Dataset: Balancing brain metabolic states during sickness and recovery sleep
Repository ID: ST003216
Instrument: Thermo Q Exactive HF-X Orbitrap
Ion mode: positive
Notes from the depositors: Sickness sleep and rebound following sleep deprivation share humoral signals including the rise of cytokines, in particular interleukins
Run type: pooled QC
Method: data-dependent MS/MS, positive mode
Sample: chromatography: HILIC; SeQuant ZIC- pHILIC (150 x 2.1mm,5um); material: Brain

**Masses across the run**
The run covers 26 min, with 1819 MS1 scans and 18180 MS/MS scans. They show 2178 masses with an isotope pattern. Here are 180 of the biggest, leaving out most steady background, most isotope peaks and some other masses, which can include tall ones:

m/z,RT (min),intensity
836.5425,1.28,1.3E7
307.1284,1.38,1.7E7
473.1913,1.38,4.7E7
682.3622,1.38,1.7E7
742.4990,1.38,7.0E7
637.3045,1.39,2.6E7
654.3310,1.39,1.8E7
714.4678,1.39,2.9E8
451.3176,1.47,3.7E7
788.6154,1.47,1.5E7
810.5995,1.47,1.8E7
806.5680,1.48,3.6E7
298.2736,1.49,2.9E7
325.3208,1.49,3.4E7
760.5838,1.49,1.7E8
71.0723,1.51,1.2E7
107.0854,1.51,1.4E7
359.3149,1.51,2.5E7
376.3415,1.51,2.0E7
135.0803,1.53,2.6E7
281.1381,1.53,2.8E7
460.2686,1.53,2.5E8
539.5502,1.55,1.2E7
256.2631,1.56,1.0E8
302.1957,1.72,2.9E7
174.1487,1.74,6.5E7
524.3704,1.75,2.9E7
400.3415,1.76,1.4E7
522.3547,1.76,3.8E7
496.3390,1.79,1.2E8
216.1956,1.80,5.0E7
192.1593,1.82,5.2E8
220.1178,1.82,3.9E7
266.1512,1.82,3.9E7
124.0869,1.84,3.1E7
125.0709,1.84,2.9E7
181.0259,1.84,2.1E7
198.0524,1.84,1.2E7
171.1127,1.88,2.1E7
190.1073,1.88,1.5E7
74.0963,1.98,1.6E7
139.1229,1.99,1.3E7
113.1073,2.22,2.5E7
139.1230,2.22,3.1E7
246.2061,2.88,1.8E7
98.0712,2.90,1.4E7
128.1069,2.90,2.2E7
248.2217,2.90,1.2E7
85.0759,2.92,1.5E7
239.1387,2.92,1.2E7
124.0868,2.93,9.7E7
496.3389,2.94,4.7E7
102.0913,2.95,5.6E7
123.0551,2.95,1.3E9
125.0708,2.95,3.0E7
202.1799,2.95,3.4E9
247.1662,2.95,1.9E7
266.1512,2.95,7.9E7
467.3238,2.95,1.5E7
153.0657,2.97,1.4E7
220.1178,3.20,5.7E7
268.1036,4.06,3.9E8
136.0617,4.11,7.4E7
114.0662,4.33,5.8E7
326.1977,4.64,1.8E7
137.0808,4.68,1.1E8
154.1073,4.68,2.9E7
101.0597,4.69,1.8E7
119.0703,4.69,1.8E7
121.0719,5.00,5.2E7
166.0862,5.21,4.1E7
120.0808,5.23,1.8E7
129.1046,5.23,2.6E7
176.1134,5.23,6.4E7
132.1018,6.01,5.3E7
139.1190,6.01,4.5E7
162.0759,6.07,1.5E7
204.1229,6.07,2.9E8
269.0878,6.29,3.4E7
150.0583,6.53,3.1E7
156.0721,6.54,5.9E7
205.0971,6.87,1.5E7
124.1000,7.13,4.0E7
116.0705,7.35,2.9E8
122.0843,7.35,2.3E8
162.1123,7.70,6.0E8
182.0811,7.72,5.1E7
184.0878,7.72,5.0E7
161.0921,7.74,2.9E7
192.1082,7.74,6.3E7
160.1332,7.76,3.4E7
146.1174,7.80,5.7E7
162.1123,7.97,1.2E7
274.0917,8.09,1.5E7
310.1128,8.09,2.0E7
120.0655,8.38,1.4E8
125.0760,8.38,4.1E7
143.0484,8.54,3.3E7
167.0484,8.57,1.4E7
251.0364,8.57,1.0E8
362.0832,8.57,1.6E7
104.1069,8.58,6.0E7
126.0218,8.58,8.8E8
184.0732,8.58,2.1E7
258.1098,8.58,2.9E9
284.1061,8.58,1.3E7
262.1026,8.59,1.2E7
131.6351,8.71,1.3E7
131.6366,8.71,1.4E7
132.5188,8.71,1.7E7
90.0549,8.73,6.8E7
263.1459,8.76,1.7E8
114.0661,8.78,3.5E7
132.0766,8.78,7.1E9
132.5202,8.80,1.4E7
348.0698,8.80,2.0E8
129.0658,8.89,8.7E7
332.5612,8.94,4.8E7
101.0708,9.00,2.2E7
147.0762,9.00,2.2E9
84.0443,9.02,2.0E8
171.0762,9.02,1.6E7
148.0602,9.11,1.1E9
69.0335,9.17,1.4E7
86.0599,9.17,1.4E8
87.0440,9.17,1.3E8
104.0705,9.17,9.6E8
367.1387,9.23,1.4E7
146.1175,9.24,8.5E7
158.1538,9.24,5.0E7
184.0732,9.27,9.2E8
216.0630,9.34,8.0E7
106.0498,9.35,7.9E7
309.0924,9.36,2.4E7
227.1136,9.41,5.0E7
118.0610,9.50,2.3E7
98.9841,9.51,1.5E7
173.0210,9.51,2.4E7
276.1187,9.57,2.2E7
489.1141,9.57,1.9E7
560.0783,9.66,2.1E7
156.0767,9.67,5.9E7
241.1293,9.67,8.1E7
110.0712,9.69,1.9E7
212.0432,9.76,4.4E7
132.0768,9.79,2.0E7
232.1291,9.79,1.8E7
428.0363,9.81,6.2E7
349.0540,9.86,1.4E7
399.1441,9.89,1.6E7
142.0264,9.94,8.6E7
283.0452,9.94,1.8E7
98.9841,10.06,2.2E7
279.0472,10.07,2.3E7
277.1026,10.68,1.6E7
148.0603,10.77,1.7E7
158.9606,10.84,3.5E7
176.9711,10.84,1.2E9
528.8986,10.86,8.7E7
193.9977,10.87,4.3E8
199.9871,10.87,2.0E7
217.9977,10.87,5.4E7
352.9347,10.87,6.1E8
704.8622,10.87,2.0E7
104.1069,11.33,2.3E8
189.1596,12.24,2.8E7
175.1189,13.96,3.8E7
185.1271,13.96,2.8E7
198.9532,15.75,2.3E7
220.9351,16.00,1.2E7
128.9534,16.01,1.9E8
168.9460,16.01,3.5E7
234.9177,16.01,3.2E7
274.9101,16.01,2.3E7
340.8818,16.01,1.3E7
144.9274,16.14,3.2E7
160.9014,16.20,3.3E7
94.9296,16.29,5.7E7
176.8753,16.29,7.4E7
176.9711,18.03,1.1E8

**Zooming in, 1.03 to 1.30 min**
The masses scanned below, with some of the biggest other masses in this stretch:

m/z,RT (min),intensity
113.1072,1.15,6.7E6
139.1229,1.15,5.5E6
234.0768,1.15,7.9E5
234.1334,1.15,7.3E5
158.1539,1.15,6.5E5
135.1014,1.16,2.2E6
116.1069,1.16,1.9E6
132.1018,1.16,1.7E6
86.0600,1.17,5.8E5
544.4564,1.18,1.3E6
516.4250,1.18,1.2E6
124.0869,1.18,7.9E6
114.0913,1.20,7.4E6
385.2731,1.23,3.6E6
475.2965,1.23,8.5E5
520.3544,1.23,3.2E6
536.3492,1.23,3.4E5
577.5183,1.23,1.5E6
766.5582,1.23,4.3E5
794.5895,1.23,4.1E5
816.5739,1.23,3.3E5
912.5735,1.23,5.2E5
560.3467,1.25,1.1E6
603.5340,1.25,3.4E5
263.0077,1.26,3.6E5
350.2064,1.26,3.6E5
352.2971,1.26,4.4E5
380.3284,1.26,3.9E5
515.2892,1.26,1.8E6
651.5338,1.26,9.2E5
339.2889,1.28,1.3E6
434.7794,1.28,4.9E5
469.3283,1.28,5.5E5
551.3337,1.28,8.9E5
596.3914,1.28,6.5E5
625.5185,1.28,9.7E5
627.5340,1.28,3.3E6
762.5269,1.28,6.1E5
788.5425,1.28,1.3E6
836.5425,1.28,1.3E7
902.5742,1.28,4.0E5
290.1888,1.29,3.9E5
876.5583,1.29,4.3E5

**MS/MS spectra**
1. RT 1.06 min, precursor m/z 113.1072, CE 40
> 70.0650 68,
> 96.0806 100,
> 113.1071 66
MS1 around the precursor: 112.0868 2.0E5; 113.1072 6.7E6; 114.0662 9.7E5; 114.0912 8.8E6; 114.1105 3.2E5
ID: Composition C6H13N2+; not identified further. Estimated probability 1.00.
Chance of each structure for C6H12N2 [M+H]+:
  2,4,5-trimethyl-2,3-dihydro-1H-imidazole, CC1=C(C)NC(C)N1 (0.03)
  5,6-dimethyl-1,2,3,6-tetrahydropyrazine, CC1=NCCNC1C (0.03)
  1,2,3,6,7,8-hexahydro-1,4-diazocine, C1=NCCNCCC1 (0.03)
  1-[(2R)-pyrrolidin-2-yl]ethanimine, CC(=N)C1CCCN1 (0.03)
  none of these (0.88)
Peak assignments:
  113.1071 = C6H13N2+ (precursor)
  96.0806 = C6H10N+
  70.0650 = C4H8N+

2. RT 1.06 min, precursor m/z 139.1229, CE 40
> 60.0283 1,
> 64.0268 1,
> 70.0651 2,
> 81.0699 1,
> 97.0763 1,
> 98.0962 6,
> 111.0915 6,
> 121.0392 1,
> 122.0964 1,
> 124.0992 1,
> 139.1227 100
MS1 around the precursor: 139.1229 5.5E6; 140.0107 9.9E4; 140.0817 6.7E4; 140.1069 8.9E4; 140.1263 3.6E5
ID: Composition C8H15N2+; not identified further. Estimated probability 1.00.
Peak assignments:
  139.1227 = C8H15N2+ (precursor)
  122.0964 = C8H12N+
  111.0915 = C6H11N2+
  98.0962 = C6H12N+
  97.0763 = C5H9N2+
  81.0699 = C6H9+
  70.0651 = C4H8N+

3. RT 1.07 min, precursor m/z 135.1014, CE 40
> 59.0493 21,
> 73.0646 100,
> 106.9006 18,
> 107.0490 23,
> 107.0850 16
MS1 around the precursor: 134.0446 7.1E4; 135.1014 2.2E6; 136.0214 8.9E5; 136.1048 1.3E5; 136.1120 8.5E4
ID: Ion C6H15O3+, likely [M+H]+ of C6H14O3; structure open. Estimated probability 0.77. Class: Organooxygen compounds.
Peak assignments:
  73.0646 = C4H9O+
  59.0493 = C3H7O+

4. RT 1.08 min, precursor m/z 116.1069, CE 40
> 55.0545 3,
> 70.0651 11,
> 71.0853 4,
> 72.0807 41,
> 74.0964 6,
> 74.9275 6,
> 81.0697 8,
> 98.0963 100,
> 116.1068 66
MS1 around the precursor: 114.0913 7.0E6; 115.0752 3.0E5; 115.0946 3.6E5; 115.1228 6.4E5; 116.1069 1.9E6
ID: Composition C6H14NO+; not identified further. Estimated probability 1.00.
Peak assignments:
  116.1068 = C6H14NO+ (precursor)
  98.0963 = C6H12N+
  81.0697 = C6H9+
  74.0964 = C4H12N+
  72.0807 = C4H10N+
  70.0651 = C4H8N+

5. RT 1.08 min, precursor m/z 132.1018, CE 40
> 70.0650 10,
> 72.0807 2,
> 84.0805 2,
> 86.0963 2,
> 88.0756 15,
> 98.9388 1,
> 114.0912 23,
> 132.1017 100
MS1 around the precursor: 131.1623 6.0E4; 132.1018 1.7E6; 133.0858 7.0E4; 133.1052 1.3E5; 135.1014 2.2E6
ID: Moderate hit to 4-(2-Hydroxyethyl)morpholine, OCCN1CCOCC1; C6H13NO2 as [M+H]+. The formula is firmer than the structure.
Peak assignments:
  132.1017 = C6H14NO2+ (precursor)
  114.0912 = C6H12NO+
  88.0756 = C4H10NO+
  86.0963 = C5H12N+
  84.0805 = C5H10N+
  70.0650 = C4H8N+

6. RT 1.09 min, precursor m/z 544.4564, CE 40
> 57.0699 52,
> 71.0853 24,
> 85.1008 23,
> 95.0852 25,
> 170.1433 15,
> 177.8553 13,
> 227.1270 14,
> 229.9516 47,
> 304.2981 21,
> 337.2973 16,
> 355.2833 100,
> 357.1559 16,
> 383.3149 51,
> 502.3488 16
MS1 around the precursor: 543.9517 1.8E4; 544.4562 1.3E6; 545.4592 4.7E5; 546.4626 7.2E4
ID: Ion C31H62NO6+, likely [M+NH4]+ of C31H58O6; structure open. Estimated probability 0.94. Class: Glycerolipids.
Peak assignments:
  383.3149 = C23H43O4+
  355.2833 = C21H39O4+
  227.1270 = C12H19O4+
  95.0852 = C7H11+
  85.1008 = C6H13+
  71.0853 = C5H11+
  57.0699 = C4H9+

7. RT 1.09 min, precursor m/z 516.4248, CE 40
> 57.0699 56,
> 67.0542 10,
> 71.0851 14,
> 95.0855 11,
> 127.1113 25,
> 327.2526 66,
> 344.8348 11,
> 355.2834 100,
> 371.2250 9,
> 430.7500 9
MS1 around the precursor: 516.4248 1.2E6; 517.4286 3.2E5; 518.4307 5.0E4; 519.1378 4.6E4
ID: Composition C29H58NO6+; not identified further. Estimated probability 1.00. Class: Glycerolipids.
Peak assignments:
  355.2834 = C21H39O4+
  327.2526 = C19H35O4+
  127.1113 = C8H15O+
  95.0855 = C7H11+
  71.0851 = C5H11+
  67.0542 = C5H7+
  57.0699 = C4H9+

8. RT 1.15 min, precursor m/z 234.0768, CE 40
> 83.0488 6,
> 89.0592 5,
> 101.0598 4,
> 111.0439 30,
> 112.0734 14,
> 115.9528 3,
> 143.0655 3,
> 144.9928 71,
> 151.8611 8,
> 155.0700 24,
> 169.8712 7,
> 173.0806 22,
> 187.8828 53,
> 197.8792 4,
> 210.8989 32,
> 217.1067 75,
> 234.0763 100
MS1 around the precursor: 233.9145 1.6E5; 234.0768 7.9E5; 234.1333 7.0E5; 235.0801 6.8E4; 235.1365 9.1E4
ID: Ion C7H17NNaO4S+, likely [M+Na]+ of C7H17NO4S; structure open. The spectrum may be mixed.

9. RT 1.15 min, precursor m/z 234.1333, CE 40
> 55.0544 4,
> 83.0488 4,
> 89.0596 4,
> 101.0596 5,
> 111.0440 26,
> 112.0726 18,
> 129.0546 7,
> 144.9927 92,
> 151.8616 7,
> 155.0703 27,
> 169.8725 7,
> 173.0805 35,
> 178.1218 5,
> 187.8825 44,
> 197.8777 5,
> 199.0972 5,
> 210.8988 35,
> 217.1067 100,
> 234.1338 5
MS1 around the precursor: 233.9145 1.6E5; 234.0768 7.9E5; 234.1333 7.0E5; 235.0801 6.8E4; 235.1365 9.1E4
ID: Likely Lactone G (AA-DEG), O=C1CCCCC(=O)OCCOCCO1 or a close isomer (C10H16O5, [M+NH4]+). The spectrum may be mixed.

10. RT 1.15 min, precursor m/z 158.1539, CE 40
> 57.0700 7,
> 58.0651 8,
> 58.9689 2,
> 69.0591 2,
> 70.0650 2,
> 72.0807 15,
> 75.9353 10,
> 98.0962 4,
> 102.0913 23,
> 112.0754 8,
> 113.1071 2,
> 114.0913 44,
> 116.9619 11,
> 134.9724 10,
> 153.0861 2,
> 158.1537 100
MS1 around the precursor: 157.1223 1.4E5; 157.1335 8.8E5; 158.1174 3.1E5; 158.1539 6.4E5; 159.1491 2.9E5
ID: Ion C9H20NO+, likely [M+H]+ of C9H19NO; structure open. Estimated probability 0.89. The spectrum may be mixed.
Peak assignments:
  158.1537 = C9H20NO+ (precursor)
  114.0913 = C6H12NO+
  102.0913 = C5H12NO+
  98.0962 = C6H12N+
  72.0807 = C4H10N+
  70.0650 = C4H8N+
  58.0651 = C3H8N+
  57.0700 = C4H9+

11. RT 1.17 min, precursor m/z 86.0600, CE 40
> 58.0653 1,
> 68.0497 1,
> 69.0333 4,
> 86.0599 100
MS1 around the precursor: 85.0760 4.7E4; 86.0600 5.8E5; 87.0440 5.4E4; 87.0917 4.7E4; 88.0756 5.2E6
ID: Composition C4H8NO+; not identified further. May be an in-source fragment. Estimated probability 1.00.
Peak assignments:
  86.0599 = C4H8NO+ (precursor)
  69.0333 = C4H5O+
  68.0497 = C4H6N+
  58.0653 = C3H8N+

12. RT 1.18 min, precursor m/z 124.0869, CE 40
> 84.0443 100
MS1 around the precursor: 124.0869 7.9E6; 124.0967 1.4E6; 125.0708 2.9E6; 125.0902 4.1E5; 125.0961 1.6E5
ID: Ion formula probably C6H10N3+. Some main peaks are unassigned, so the spectrum may be mixed.

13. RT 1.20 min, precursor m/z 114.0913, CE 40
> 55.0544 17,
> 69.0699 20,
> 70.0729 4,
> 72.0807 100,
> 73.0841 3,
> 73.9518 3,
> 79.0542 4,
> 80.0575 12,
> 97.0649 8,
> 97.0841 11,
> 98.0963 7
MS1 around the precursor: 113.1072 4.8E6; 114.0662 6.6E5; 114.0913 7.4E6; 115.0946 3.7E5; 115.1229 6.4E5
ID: Ion C6H12NO+, likely [M+H]+ of C6H11NO; structure open. Estimated probability 0.75.
Peak assignments:
  97.0649 = C6H9O+
  72.0807 = C4H10N+
  69.0699 = C5H9+
  55.0544 = C4H7+

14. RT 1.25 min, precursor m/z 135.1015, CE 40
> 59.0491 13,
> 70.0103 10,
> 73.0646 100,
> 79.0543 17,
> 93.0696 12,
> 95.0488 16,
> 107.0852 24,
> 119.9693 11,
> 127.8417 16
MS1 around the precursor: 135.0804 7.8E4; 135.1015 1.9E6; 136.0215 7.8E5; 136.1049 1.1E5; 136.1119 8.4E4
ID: Ion C6H15O3+, likely [M+H]+ of C6H14O3; structure open. Estimated probability 0.73. Class: Organooxygen compounds. This scan alone may not settle the call.
Chance of each structure for C6H14O3 [M+H]+:
  1,2,6-Hexanetriol, OCCCCC(O)CO (0.31)
  Diglyme, COCCOCCOC (0.17)
  1-(1-methoxypropoxy)ethanol, CCC(OC)OC(C)O (0.06)
  none of these (0.46)
Peak assignments:
  73.0646 = C4H9O+
  59.0491 = C3H7O+

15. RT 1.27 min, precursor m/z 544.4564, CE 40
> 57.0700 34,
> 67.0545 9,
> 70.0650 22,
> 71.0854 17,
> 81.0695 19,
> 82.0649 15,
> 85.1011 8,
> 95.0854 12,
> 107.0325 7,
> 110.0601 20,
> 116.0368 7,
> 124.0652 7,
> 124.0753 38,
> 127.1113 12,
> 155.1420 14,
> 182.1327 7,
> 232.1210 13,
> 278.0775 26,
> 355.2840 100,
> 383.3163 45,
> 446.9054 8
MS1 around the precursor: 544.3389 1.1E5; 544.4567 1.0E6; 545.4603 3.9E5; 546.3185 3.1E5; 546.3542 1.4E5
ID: Composition C31H62NO6+; not identified further. Estimated probability 1.00. Class: Glycerolipids.
Peak assignments:
  383.3163 = C23H43O4+
  355.2840 = C21H39O4+
  155.1420 = C10H19O+
  127.1113 = C8H15O+
  95.0854 = C7H11+
  85.1011 = C6H13+
  81.0695 = C6H9+
  71.0854 = C5H11+
  67.0545 = C5H7+
  57.0700 = C4H9+

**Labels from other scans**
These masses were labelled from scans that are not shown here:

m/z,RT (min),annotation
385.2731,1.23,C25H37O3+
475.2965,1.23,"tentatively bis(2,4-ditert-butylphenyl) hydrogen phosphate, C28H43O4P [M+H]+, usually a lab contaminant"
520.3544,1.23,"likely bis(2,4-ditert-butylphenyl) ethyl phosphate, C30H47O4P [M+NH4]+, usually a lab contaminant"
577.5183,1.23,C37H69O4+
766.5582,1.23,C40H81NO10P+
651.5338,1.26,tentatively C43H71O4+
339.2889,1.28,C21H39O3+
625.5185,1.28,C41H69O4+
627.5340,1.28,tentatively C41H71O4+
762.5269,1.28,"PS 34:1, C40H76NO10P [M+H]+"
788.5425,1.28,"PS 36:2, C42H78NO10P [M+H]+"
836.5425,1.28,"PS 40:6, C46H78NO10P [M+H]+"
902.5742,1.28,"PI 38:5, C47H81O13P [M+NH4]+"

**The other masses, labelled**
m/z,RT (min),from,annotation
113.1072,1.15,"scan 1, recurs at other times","C6H13N2+ (perhaps background, or a peak's tail)"
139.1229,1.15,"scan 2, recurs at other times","C8H15N2+ (perhaps background, or a peak's tail)"
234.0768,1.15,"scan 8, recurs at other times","probably C7H17NO4S [M+Na]+ (the spectrum may be mixed) (perhaps background, or a peak's tail)"
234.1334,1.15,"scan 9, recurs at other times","likely Lactone G (AA-DEG) or an isomer, C10H16O5 [M+NH4]+ (the spectrum may be mixed), usually a lab contaminant (perhaps background, or a peak's tail)"
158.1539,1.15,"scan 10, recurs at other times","probably C9H19NO [M+H]+ (the spectrum may be mixed) (perhaps background, or a peak's tail)"
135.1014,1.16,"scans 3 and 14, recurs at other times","probably C6H14O3 [M+H]+ (perhaps background, or a peak's tail)"
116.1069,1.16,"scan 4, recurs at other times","C6H14NO+ (perhaps background, or a peak's tail)"
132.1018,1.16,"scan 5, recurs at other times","tentatively 4-(2-Hydroxyethyl)morpholine or an isomer, C6H13NO2 [M+H]+, usually a lab contaminant (perhaps background, or a peak's tail)"
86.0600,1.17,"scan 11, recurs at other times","C4H8NO+ (perhaps background, or a peak's tail)"
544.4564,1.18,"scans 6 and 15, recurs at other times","probably C31H58O6 [M+NH4]+ (perhaps background, or a peak's tail)"
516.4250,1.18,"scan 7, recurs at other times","C29H58NO6+ (perhaps background, or a peak's tail)"
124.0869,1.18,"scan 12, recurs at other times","tentatively C6H10N3+ (the spectrum may be mixed) (perhaps background, or a peak's tail)"
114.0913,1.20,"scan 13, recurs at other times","probably C6H11NO [M+H]+ (perhaps background, or a peak's tail)"
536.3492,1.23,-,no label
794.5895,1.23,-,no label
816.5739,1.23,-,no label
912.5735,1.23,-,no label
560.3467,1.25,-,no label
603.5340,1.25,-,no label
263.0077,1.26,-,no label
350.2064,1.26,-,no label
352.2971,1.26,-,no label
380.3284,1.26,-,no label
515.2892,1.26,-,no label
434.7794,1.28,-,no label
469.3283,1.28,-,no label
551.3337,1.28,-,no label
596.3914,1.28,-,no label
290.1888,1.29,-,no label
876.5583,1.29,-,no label